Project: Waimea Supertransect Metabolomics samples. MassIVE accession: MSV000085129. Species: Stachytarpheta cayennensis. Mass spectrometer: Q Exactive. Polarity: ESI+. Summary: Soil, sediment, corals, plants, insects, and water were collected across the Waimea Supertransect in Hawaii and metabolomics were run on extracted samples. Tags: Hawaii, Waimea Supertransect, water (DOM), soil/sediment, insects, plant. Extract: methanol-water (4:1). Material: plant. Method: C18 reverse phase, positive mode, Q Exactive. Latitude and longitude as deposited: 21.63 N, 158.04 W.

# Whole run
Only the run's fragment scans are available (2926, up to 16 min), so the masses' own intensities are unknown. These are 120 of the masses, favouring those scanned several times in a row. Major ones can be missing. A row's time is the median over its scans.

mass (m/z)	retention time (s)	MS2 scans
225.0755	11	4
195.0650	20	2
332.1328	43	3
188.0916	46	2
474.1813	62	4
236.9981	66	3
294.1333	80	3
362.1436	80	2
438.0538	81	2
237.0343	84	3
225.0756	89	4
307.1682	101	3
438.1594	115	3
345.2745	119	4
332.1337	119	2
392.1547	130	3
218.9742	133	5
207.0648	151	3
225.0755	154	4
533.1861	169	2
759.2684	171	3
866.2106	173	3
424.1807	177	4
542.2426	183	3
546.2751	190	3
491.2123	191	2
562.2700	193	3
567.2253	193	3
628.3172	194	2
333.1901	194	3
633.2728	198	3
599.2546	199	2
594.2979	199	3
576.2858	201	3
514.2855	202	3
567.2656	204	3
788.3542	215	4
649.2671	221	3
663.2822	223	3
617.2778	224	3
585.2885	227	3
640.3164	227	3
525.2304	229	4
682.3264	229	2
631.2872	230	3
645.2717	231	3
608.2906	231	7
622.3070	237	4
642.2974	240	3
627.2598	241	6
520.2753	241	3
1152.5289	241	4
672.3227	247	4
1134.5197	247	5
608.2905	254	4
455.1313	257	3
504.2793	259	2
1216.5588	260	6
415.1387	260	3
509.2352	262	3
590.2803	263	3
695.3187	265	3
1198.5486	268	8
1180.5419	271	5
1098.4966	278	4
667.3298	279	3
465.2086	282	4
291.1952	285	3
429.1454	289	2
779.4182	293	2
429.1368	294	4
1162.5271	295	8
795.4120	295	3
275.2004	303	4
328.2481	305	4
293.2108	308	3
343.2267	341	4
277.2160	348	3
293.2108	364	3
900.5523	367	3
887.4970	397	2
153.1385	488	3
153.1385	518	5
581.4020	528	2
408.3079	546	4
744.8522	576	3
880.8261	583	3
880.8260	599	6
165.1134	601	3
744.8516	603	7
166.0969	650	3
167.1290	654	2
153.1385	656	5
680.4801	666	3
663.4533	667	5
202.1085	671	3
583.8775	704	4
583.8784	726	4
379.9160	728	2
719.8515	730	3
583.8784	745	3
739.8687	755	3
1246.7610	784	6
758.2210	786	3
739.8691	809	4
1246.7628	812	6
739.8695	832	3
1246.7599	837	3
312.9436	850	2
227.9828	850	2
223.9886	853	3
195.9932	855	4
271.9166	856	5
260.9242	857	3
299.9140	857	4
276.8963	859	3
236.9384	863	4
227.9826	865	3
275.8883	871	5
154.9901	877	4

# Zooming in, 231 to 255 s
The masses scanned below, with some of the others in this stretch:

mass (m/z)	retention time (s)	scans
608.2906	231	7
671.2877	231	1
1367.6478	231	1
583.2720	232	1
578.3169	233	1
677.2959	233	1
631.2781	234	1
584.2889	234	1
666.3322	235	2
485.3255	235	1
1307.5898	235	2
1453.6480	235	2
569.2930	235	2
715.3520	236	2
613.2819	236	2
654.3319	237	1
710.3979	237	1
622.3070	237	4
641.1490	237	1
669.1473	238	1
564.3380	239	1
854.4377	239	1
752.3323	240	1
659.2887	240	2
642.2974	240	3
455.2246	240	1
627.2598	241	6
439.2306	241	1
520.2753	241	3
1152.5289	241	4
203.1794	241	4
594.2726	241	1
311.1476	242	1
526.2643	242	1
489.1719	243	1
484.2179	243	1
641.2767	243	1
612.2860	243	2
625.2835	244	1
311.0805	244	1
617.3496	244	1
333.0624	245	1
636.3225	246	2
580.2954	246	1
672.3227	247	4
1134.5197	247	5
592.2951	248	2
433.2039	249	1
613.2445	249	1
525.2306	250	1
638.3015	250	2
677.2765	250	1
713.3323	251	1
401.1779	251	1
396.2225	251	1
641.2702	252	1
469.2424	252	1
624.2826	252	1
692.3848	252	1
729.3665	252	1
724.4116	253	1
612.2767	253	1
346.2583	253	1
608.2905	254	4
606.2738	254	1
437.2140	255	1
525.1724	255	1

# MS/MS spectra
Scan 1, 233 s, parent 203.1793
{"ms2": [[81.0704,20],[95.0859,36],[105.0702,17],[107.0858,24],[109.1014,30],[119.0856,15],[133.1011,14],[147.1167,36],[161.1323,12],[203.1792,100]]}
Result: Composition C15H23+; not identified further.
Peak assignments: 81.0704 C6H9+ | 95.0859 C7H11+ | 105.0702 C8H9+ loss of C7H14 | 107.0858 C8H11+ loss of C7H12 | 109.1014 C8H13+ loss of C7H10 | 119.0856 C9H11+ loss of C6H12 | 133.1011 C10H13+ loss of C5H10 | 147.1167 C11H15+ loss of C4H8 | 161.1323 C12H17+ loss of C3H6 | 203.1792 C15H23+ (precursor)

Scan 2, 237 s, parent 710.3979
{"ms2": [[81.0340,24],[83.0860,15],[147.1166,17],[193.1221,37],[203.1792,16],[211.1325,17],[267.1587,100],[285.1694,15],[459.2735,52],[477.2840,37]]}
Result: Tentative formulas, best first: C37H57N3NaO9+, score 0.15. Fragments with one fitting formula: 147.1166 C11H15+, 83.0860 C6H11+, 81.0340 C5H5O+.

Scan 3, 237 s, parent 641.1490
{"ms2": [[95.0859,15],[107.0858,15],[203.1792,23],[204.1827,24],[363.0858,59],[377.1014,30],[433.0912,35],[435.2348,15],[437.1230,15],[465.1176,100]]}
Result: Likely formula C31H28O15 ([M+H]+, ion C31H29O15+).
Peak assignments: 95.0859 C7H11+ | 107.0858 C8H11+ | 363.0858 C21H15O6+ | 377.1014 C22H17O6+ | 433.0912 C24H17O8+ | 437.1230 C24H21O8+ | 465.1176 C25H21O9+

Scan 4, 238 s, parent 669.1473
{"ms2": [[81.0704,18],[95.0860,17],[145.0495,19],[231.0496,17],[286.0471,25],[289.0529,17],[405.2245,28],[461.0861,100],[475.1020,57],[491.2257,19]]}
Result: Fragments with one fitting formula: 95.0860 C7H11+, 81.0704 C6H9+.

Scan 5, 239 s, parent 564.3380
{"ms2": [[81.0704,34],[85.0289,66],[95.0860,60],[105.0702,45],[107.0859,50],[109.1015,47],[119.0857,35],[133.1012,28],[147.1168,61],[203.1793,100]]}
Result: Likely formula C27H46O11 ([M+NH4]+, ion C27H50NO11+).
Peak assignments: 81.0704 C6H9+ | 85.0289 C4H5O2+ | 95.0860 C7H11+ | 105.0702 C8H9+ | 107.0859 C8H11+ | 109.1015 C8H13+ | 119.0857 C9H11+ | 133.1012 C10H13+ | 147.1168 C11H15+ | 203.1793 C15H23+

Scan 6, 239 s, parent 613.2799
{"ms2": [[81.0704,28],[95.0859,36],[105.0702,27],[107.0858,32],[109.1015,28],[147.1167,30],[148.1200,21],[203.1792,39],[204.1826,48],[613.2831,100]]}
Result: Fragments with one fitting formula: 147.1167 C11H15+, 109.1015 C8H13+, 107.0858 C8H11+, 105.0702 C8H9+, 95.0859 C7H11+, 81.0704 C6H9+.

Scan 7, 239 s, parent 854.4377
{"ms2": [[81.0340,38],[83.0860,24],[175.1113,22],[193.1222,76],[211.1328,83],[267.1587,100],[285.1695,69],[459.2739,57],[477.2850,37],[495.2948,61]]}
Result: Best ion formula, uncertain: C39H68NO19+.
Peak assignments: 81.0340 C5H5O+ | 83.0860 C6H11+ | 175.1113 C12H15O+ | 193.1222 C12H17O2+ | 211.1328 C12H19O3+ | 267.1587 C15H23O4+ | 285.1695 C15H25O5+ | 459.2739 C27H39O6+ | 477.2850 C27H41O7+ | 495.2948 C27H43O8+

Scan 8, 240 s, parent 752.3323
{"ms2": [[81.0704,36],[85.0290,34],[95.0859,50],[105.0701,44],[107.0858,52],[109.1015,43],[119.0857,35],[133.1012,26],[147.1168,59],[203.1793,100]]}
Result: Likely formula C33H50O18 ([M+NH4]+, ion C33H54NO18+). Likely class: Prenol lipids.
Peak assignments: 81.0704 C6H9+ | 85.0290 C4H5O2+ | 95.0859 C7H11+ | 105.0701 C8H9+ | 107.0858 C8H11+ | 109.1015 C8H13+ | 119.0857 C9H11+ | 133.1012 C10H13+ | 147.1168 C11H15+ | 203.1793 C15H23+

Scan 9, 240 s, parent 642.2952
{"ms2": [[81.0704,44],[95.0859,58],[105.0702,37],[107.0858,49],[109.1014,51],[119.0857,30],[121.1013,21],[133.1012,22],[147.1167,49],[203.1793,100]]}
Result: Likely formula C27H44O16 ([M+NH4]+, ion C27H48NO16+).
Peak assignments: 81.0704 C6H9+ | 95.0859 C7H11+ | 105.0702 C8H9+ | 107.0858 C8H11+ | 109.1014 C8H13+ | 119.0857 C9H11+ | 121.1013 C9H13+ | 133.1012 C10H13+ | 147.1167 C11H15+ | 203.1793 C15H23+

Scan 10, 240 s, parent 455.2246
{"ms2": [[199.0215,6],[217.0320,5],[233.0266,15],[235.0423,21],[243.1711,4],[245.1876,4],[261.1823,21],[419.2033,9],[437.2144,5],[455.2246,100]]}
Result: Likely formula C21H36O9 ([M+Na]+, ion C21H36NaO9+).
Peak assignments: 199.0215 C6H8NaO6+ | 217.0320 C6H10NaO7+ | 233.0266 C6H10NaO8+ | 235.0423 C6H12NaO8+ | 245.1876 C15H26NaO+ | 261.1823 C15H26NaO2+ | 437.2144 C21H34NaO8+ loss of H2O | 455.2246 C21H36NaO9+ (precursor)

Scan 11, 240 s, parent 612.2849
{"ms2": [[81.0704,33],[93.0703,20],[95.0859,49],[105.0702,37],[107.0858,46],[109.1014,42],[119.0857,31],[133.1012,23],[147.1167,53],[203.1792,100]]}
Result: Tentative formulas, best first: C26H46NO15+, score 0.83. Top candidate: [M+NH4]+ of C26H42O15. If C26H46NO15+: assigned product ions: 203.1792 C15H23+, 147.1167 C11H15+, 133.1012 C10H13+, 119.0857 C9H11+, 109.1014 C8H13+, 107.0858 C8H11+, 105.0702 C8H9+, 95.0859 C7H11+, 93.0703 C7H9+, 81.0704 C6H9+.

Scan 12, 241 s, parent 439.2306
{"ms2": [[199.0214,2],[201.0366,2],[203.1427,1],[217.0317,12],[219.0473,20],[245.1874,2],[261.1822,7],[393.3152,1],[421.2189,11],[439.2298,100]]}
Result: Likely formula C21H36O8 ([M+Na]+, ion C21H36NaO8+).
Peak assignments: 199.0214 C6H8NaO6+ | 201.0366 C6H10NaO6+ | 203.1427 C14H19O+ | 217.0317 C6H10NaO7+ | 219.0473 C6H12NaO7+ | 245.1874 C15H26NaO+ | 261.1822 C15H26NaO2+ | 421.2189 C21H34NaO7+ loss of H2O | 439.2298 C21H36NaO8+ (precursor)

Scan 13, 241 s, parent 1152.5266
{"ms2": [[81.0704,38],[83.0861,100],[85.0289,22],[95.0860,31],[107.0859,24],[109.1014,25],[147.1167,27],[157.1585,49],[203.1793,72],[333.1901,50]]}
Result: Fragments with one fitting formula: 147.1167 C11H15+, 109.1014 C8H13+, 107.0859 C8H11+, 95.0860 C7H11+, 85.0289 C4H5O2+, 83.0861 C6H11+, 81.0704 C6H9+.

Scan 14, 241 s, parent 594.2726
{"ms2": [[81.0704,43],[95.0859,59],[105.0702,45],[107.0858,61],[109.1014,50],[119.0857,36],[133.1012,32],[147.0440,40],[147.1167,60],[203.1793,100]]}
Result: Tentative formulas, best first: C30H44NO9S+, score 0.67. If C30H44NO9S+: fragments: 203.1793 C15H23+, 147.1167 C11H15+, 147.0440 C9H7O2+, 133.1012 C10H13+, 119.0857 C9H11+, 109.1014 C8H13+, 107.0858 C8H11+, 105.0702 C8H9+, 95.0859 C7H11+, 81.0704 C6H9+.

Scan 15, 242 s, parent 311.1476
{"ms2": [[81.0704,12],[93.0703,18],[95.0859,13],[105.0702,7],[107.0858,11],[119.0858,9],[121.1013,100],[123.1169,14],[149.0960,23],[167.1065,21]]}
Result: Composition C16H23O6+; not identified further.
Peak assignments: 81.0704 C6H9+ | 93.0703 C7H9+ | 95.0859 C7H11+ | 105.0702 C8H9+ | 107.0858 C8H11+ | 119.0858 C9H11+ | 121.1013 C9H13+ | 123.1169 C9H15+ | 149.0960 C10H13O+ | 167.1065 C10H15O2+

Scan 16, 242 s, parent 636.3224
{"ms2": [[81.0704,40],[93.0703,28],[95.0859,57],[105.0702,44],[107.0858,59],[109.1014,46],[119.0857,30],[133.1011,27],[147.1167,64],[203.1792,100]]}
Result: Likely formula C29H46O14 ([M+NH4]+, ion C29H50NO14+).
Peak assignments: 81.0704 C6H9+ | 93.0703 C7H9+ | 95.0859 C7H11+ | 105.0702 C8H9+ | 107.0858 C8H11+ | 109.1014 C8H13+ | 119.0857 C9H11+ | 133.1011 C10H13+ | 147.1167 C11H15+ | 203.1792 C15H23+

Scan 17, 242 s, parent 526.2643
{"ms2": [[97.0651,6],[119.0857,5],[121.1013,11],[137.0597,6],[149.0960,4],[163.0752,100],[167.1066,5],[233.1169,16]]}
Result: Best ion formula, uncertain: C26H40NO10+.
Peak assignments: 97.0651 C6H9O+ | 119.0857 C9H11+ | 121.1013 C9H13+ | 137.0597 C8H9O2+ | 149.0960 C10H13O+ | 163.0752 C10H11O2+ | 167.1066 C10H15O2+ | 233.1169 C14H17O3+

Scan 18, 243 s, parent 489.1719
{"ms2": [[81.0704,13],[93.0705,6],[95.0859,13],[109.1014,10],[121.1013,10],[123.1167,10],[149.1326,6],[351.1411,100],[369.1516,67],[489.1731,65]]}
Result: Likely formula C23H30O10 ([M+Na]+, ion C23H30NaO10+).
Peak assignments: 81.0704 C6H9+ | 93.0705 C7H9+ | 95.0859 C7H11+ | 109.1014 C8H13+ | 121.1013 C9H13+ | 123.1167 C9H15+ | 149.1326 C11H17+ | 351.1411 C16H24NaO7+ | 369.1516 C16H26NaO8+ | 489.1731 C23H30NaO10+ (precursor)

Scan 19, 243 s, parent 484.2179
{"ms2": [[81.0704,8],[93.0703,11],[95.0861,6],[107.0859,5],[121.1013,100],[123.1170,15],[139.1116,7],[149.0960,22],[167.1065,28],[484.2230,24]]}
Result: Elutes with scan 18, and together they fit one molecule, C23H30O10, as [M+Na]+ there and [M+NH4]+ here. That would make the ion C23H34NO10+.
Peak assignments: 81.0704 C6H9+ | 93.0703 C7H9+ | 95.0861 C7H11+ | 107.0859 C8H11+ | 121.1013 C9H13+ | 123.1170 C9H15+ | 139.1116 C9H15O+ | 149.0960 C10H13O+ | 167.1065 C10H15O2+ | 484.2230 C23H34NO10+ (precursor)

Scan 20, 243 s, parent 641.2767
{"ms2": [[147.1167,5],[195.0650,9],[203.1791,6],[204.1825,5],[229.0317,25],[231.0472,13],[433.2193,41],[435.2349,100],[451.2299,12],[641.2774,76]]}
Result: Elutes with scan 16, and the two masses fit one molecule, C29H46O14, as [M+NH4]+ there and [M+Na]+ here. So this ion is probably C29H46NaO14+.
Peak assignments: 147.1167 C11H15+ | 195.0650 C10H11O4+ | 203.1791 C15H23+ | 229.0317 C7H10NaO7+ | 231.0472 C7H12NaO7+ | 433.2193 C22H34NaO7+ | 435.2349 C22H36NaO7+ | 451.2299 C22H36NaO8+ | 641.2774 C29H46NaO14+ (precursor)

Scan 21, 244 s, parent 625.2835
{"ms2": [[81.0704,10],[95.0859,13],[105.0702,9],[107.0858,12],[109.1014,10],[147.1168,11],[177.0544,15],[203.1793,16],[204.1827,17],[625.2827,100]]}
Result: Fragments with one fitting formula: 147.1168 C11H15+, 109.1014 C8H13+, 107.0858 C8H11+, 105.0702 C8H9+, 95.0859 C7H11+, 81.0704 C6H9+.

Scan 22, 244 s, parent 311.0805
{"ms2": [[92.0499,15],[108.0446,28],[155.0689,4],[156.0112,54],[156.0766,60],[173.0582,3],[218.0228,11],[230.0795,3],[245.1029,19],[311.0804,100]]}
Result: Level 2: Sulfadimethoxine | C12H14N4O4S | [M+H]+ | COc1cc(NS(=O)(=O)c2ccc(N)cc2)nc(OC)n1.
Peak assignments: 92.0499 C6H6N+ from *c1ccc(N)cc1 | 108.0446 C6H6NO+ | 156.0112 C6H6NO2S+ from *S(=O)(=O)c1ccc(N)cc1 | 156.0766 C6H10N3O2+ from *Nc1cc(OC)nc(OC)n1 | 218.0228 C6H8N3O4S+ from *S(=O)(=O)Nc1cc(OC)nc(OC)n1 | 245.1029 C12H13N4O2+ loss of H2O2S | 311.0804 C12H15N4O4S+ (precursor)

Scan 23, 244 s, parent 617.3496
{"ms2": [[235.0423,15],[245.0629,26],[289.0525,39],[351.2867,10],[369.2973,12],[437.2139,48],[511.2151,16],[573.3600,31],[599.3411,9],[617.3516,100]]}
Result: Best ion formula, uncertain: C29H54NaO12+.
Peak assignments: 235.0423 C6H12NaO8+ | 245.0629 C8H14NaO7+ | 289.0525 C9H14NaO9+ | 351.2867 C20H40NaO3+ | 369.2973 C20H42NaO4+ | 573.3600 C28H54NaO10+ loss of CO2 | 599.3411 C29H52NaO11+ loss of H2O | 617.3516 C29H54NaO12+ (precursor)

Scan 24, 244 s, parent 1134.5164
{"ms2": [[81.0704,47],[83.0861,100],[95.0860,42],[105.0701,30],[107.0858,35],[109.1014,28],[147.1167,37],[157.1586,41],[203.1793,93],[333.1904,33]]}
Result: Fragments with one fitting formula: 157.1586 C10H21O+, 147.1167 C11H15+, 109.1014 C8H13+, 107.0858 C8H11+, 105.0701 C8H9+, 95.0860 C7H11+, 83.0861 C6H11+, 81.0704 C6H9+.

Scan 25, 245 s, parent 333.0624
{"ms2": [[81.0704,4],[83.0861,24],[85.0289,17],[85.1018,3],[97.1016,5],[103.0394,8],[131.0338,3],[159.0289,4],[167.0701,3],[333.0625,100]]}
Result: Appears at about the same time as scan 22, and together they fit one molecule, C12H14N4O4S, as [M+H]+ there and [M+Na]+ here. [M+Na]+ of C12H14N4O4S, probably Sulfadimethoxine, COc1cc(NS(=O)(=O)c2ccc(N)cc2)nc(OC)n1. This ion alone may not settle the call.
Peak assignments: 81.0704 C6H9+ | 83.0861 C6H11+ | 85.0289 C4H5O2+ | 103.0394 C4H7O3+ | 167.0701 C9H11O3+ | 333.0625 C12H14N4NaO4S+ (precursor)

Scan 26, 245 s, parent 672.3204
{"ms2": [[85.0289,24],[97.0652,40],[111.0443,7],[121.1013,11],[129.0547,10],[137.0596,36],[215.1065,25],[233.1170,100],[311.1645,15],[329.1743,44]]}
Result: Best ion formula, uncertain: C30H51NNaO14+. This ion alone may not settle the call.
Peak assignments: 85.0289 C4H5O2+ | 97.0652 C6H9O+ | 111.0443 C6H7O2+ | 121.1013 C9H13+ | 129.0547 C6H9O3+ | 137.0596 C8H9O2+ | 215.1065 C14H15O2+ | 233.1170 C14H17O3+ | 311.1645 C20H23O3+ | 329.1743 C20H25O4+

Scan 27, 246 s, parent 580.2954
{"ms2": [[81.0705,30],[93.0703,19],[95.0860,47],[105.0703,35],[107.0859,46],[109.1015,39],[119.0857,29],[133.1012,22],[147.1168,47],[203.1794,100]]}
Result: Best ion formula, uncertain: C26H46NO13+.
Peak assignments: 81.0705 C6H9+ | 93.0703 C7H9+ | 95.0860 C7H11+ | 105.0703 C8H9+ | 107.0859 C8H11+ | 109.1015 C8H13+ | 119.0857 C9H11+ | 133.1012 C10H13+ | 147.1168 C11H15+ | 203.1794 C15H23+

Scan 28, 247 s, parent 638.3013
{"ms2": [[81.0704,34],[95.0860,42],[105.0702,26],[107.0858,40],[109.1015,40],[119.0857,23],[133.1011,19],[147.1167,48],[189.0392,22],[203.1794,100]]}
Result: Likely formula C28H44O15 ([M+NH4]+, ion C28H48NO15+).
Peak assignments: 81.0704 C6H9+ | 95.0860 C7H11+ | 105.0702 C8H9+ | 107.0858 C8H11+ | 109.1015 C8H13+ | 119.0857 C9H11+ | 133.1011 C10H13+ | 147.1167 C11H15+ | 189.0392 C7H9O6+ | 203.1794 C15H23+

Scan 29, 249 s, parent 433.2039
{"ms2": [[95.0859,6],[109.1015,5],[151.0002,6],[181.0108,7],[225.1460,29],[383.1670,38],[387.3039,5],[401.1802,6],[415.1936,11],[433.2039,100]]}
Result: Tentative formulas, best first: C18H34NaO10+, score 0.85. Top candidate: [M+Na]+ of C18H34O10. If C18H34NaO10+: peaks explained: 415.1936 C18H32NaO9+, 401.1802 C17H30NaO9+, 225.1460 C11H22NaO3+, 109.1015 C8H13+, 95.0859 C7H11+. Neutral losses: H2O to 415.1936.

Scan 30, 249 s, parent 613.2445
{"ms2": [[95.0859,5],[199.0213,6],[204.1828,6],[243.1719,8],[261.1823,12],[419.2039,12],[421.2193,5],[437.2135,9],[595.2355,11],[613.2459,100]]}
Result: Likely formula C27H42O14 ([M+Na]+, ion C27H42NaO14+).
Peak assignments: 95.0859 C7H11+ | 199.0213 C6H8NaO6+ | 243.1719 C15H24NaO+ | 261.1823 C15H26NaO2+ | 419.2039 C21H32NaO7+ | 421.2193 C21H34NaO7+ | 595.2355 C27H40NaO13+ loss of H2O | 613.2459 C27H42NaO14+ (precursor)

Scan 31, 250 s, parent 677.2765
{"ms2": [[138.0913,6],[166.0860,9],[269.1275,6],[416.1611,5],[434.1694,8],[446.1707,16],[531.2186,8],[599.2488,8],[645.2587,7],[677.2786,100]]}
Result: Best ion formula, uncertain: C32H46NaO14+. This scan alone may not settle the call.

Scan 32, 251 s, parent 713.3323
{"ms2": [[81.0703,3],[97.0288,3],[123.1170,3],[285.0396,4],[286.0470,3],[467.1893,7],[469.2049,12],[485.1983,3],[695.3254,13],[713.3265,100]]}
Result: Tentative formulas, best first: C30H53N2O17+, score 0.44. Neutral losses: H2O to 695.3254. Fragments with one fitting formula: 123.1170 C9H15+, 97.0288 C5H5O2+, 81.0703 C6H9+.

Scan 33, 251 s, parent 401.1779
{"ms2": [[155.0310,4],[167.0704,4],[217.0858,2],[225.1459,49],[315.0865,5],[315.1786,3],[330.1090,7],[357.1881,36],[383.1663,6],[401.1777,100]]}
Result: Best ion formula, uncertain: C17H30NaO9+.
Peak assignments: 155.0310 C5H8NaO4+ | 167.0704 C9H11O3+ | 217.0858 C13H13O3+ | 225.1459 C11H22NaO3+ | 315.1786 C14H28NaO6+ loss of C3H2O3 | 357.1881 C16H30NaO7+ loss of CO2 | 401.1777 C17H30NaO9+ (precursor)

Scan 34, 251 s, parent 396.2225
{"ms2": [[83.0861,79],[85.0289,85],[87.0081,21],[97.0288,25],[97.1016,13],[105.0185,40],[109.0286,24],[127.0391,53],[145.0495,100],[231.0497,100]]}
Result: Best ion formula, uncertain: C17H34NO9+.
Peak assignments: 83.0861 C6H11+ | 85.0289 C4H5O2+ | 87.0081 C3H3O3+ | 97.0288 C5H5O2+ | 97.1016 C7H13+ | 105.0185 C3H5O4+ | 109.0286 C6H5O2+ | 127.0391 C6H7O3+ | 145.0495 C6H9O4+

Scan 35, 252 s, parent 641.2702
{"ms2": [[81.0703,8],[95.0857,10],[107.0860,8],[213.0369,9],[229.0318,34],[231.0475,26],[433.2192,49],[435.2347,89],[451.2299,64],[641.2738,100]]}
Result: Fragments with one fitting formula: 107.0860 C8H11+, 95.0857 C7H11+, 81.0703 C6H9+.

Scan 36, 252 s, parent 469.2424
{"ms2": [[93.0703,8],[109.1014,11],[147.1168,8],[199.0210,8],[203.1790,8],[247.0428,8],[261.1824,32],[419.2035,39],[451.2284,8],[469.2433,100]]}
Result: Best ion formula, uncertain: C24H37O9+. This ion alone may not settle the call.

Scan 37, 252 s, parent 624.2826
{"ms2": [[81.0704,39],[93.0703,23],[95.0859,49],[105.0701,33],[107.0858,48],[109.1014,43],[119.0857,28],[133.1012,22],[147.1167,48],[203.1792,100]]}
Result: Likely formula C27H42O15 ([M+NH4]+, ion C27H46NO15+).
Peak assignments: 81.0704 C6H9+ | 93.0703 C7H9+ | 95.0859 C7H11+ | 105.0701 C8H9+ | 107.0858 C8H11+ | 109.1014 C8H13+ | 119.0857 C9H11+ | 133.1012 C10H13+ | 147.1167 C11H15+ | 203.1792 C15H23+

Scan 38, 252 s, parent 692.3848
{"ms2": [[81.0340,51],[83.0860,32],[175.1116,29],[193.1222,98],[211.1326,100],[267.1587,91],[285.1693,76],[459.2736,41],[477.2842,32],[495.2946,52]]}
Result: Probably MGDG 24:4;O4, C33H54O14, as [M+NH4]+.
Peak assignments: 81.0340 C5H5O+ | 83.0860 C6H11+ | 175.1116 C12H15O+ | 193.1222 C12H17O2+ | 211.1326 C12H19O3+ | 267.1587 C15H23O4+ | 285.1693 C15H25O5+ | 495.2946 C27H43O8+

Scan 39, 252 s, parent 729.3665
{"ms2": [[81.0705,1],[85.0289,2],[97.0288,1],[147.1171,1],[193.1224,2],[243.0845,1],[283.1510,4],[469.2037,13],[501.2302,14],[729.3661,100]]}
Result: Best ion formula, uncertain: C34H58NaO15+.
Peak assignments: 81.0705 C6H9+ | 85.0289 C4H5O2+ | 97.0288 C5H5O2+ | 147.1171 C11H15+ | 193.1224 C12H17O2+ | 243.0845 C9H16NaO6+ | 469.2037 C21H34NaO10+ | 501.2302 C22H38NaO11+ | 729.3661 C34H58NaO15+ (precursor)

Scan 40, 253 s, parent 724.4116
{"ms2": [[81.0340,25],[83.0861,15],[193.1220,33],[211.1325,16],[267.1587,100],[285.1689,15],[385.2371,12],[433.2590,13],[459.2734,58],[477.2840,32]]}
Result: Best ion formula, uncertain: C34H62NO15+. This ion alone may not settle the call.
Peak assignments: 81.0340 C5H5O+ | 83.0861 C6H11+ | 193.1220 C12H17O2+ | 211.1325 C12H19O3+ | 267.1587 C15H23O4+ | 385.2371 C24H33O4+

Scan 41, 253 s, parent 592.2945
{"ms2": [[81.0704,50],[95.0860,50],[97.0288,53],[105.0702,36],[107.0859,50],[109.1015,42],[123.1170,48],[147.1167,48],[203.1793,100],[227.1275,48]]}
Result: Likely formula C27H42O13 ([M+NH4]+, ion C27H46NO13+).
Peak assignments: 81.0704 C6H9+ | 95.0860 C7H11+ | 97.0288 C5H5O2+ | 105.0702 C8H9+ | 107.0859 C8H11+ | 109.1015 C8H13+ | 123.1170 C9H15+ | 147.1167 C11H15+ | 203.1793 C15H23+ | 227.1275 C12H19O4+

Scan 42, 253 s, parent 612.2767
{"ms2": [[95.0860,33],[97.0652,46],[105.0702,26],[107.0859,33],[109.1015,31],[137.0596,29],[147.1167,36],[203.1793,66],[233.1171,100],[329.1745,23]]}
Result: Fragments with one fitting formula: 147.1167 C11H15+, 109.1015 C8H13+, 107.0859 C8H11+, 105.0702 C8H9+, 97.0652 C6H9O+, 95.0860 C7H11+.

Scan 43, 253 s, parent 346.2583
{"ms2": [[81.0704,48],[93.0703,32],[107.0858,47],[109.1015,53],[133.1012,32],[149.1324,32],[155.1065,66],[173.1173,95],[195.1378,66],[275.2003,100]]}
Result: Likely formula C18H32O5 ([M+NH4]+, ion C18H36NO5+).
Peak assignments: 81.0704 C6H9+ | 93.0703 C7H9+ | 107.0858 C8H11+ | 109.1015 C8H13+ | 133.1012 C10H13+ | 149.1324 C11H17+ | 155.1065 C9H15O2+ | 173.1173 C9H17O3+ | 275.2003 C18H27O2+

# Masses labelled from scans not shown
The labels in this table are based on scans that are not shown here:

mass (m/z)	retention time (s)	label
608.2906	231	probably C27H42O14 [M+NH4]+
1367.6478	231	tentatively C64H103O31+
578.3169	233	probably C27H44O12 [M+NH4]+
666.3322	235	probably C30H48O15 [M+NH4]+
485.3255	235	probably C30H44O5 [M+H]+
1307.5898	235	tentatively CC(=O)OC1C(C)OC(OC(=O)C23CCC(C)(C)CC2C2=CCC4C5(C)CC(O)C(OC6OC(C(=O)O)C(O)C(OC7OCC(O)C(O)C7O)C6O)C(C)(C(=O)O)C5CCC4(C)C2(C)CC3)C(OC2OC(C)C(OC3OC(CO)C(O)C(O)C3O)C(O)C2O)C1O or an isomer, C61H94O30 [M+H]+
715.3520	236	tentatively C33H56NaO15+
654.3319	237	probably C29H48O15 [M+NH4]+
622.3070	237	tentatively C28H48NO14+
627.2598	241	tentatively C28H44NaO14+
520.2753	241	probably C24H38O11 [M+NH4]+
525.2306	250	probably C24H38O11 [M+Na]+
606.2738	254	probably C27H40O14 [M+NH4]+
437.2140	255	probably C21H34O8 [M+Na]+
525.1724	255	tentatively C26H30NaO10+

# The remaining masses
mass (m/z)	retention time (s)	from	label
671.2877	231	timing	probably [M+Na]+ of the molecule that gives 666.3322 (C30H48O15)
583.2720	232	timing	probably [M+Na]+ of the molecule that gives 578.3169 (C27H44O12)
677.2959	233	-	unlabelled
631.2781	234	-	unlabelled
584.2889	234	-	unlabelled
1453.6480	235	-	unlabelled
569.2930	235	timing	probably [M+Na]+ of the molecule that gives 564.3380 (C27H46O11)
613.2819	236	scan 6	unlabelled
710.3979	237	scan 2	unlabelled
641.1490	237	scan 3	probably C31H28O15 [M+H]+
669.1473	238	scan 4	unlabelled
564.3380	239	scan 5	probably C27H46O11 [M+NH4]+
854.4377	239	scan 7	tentatively C39H68NO19+
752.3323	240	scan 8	probably C33H50O18 [M+NH4]+
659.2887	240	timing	probably [M+Na]+ of the molecule that gives 654.3319 (C29H48O15)
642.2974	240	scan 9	probably C27H44O16 [M+NH4]+
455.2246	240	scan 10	probably C21H36O9 [M+Na]+
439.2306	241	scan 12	probably C21H36O8 [M+Na]+
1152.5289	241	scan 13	unlabelled
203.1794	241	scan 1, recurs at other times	C15H23+ (perhaps background, or a peak's tail)
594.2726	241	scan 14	unlabelled
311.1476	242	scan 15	C16H23O6+
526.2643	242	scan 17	tentatively C26H40NO10+
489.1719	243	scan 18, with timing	probably [M+Na]+ of the molecule that gives 484.2179 (C23H30O10)
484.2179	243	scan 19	probably C23H30O10 [M+NH4]+
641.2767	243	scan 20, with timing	probably [M+Na]+ of the molecule that gives 636.3225 (C29H46O14)
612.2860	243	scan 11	unlabelled
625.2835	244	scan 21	unlabelled
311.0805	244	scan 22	putatively Sulfadimethoxine, C12H14N4O4S [M+H]+, often an added standard
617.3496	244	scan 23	tentatively C29H54NaO12+
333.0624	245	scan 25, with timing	probably [M+Na]+ of the molecule that gives 311.0805 (putatively Sulfadimethoxine), often an added standard
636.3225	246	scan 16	probably C29H46O14 [M+NH4]+
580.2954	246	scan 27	tentatively C26H46NO13+
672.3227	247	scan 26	tentatively C30H51NNaO14+
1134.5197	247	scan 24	unlabelled
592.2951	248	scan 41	probably C27H42O13 [M+NH4]+
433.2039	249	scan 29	unlabelled
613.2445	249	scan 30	probably C27H42O14 [M+Na]+
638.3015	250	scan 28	probably C28H44O15 [M+NH4]+
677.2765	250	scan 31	tentatively C32H46NaO14+
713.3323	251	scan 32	unlabelled
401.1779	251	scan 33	tentatively C17H30NaO9+
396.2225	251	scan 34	tentatively C17H34NO9+
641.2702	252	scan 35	unlabelled
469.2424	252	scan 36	tentatively C24H37O9+
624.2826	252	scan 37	probably C27H42O15 [M+NH4]+
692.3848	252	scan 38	likely MGDG 24:4;O4, C33H54O14 [M+NH4]+
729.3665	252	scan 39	tentatively C34H58NaO15+
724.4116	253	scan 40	tentatively C34H62NO15+
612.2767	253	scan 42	unlabelled
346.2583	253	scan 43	probably C18H32O5 [M+NH4]+
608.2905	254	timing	probably [M+NH4]+ of the molecule that gives 613.2445 (C27H42O14)

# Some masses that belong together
- At 233 s, 2 masses probably come from one molecule, C27H44O12: 578.3169 [M+NH4]+ and 583.2720 [M+Na]+.
- At 235 s, 2 masses probably come from one molecule, C30H48O15: 666.3322 [M+NH4]+ and 671.2877 [M+Na]+.
- At 237 s, 2 masses probably come from one molecule, C29H48O15: 654.3319 [M+NH4]+ and 659.2887 [M+Na]+.
- At 239 s, 2 masses probably come from one molecule, C27H46O11: 564.3380 [M+NH4]+ and 569.2930 [M+Na]+.
- At 243 s, 2 masses probably come from one molecule, C23H30O10: 484.2179 [M+NH4]+ and 489.1719 [M+Na]+.
- At 244 s, 2 masses probably come from one molecule, putatively Sulfadimethoxine (C12H14N4O4S), often an added standard: 311.0805 [M+H]+ and 333.0624 [M+Na]+.
- At 246 s, 2 masses probably come from one molecule, C29H46O14: 636.3225 [M+NH4]+ and 641.2767 [M+Na]+.
- At 249 s, 2 masses probably come from one molecule, C27H42O14: 613.2445 [M+Na]+ and 608.2905 [M+NH4]+.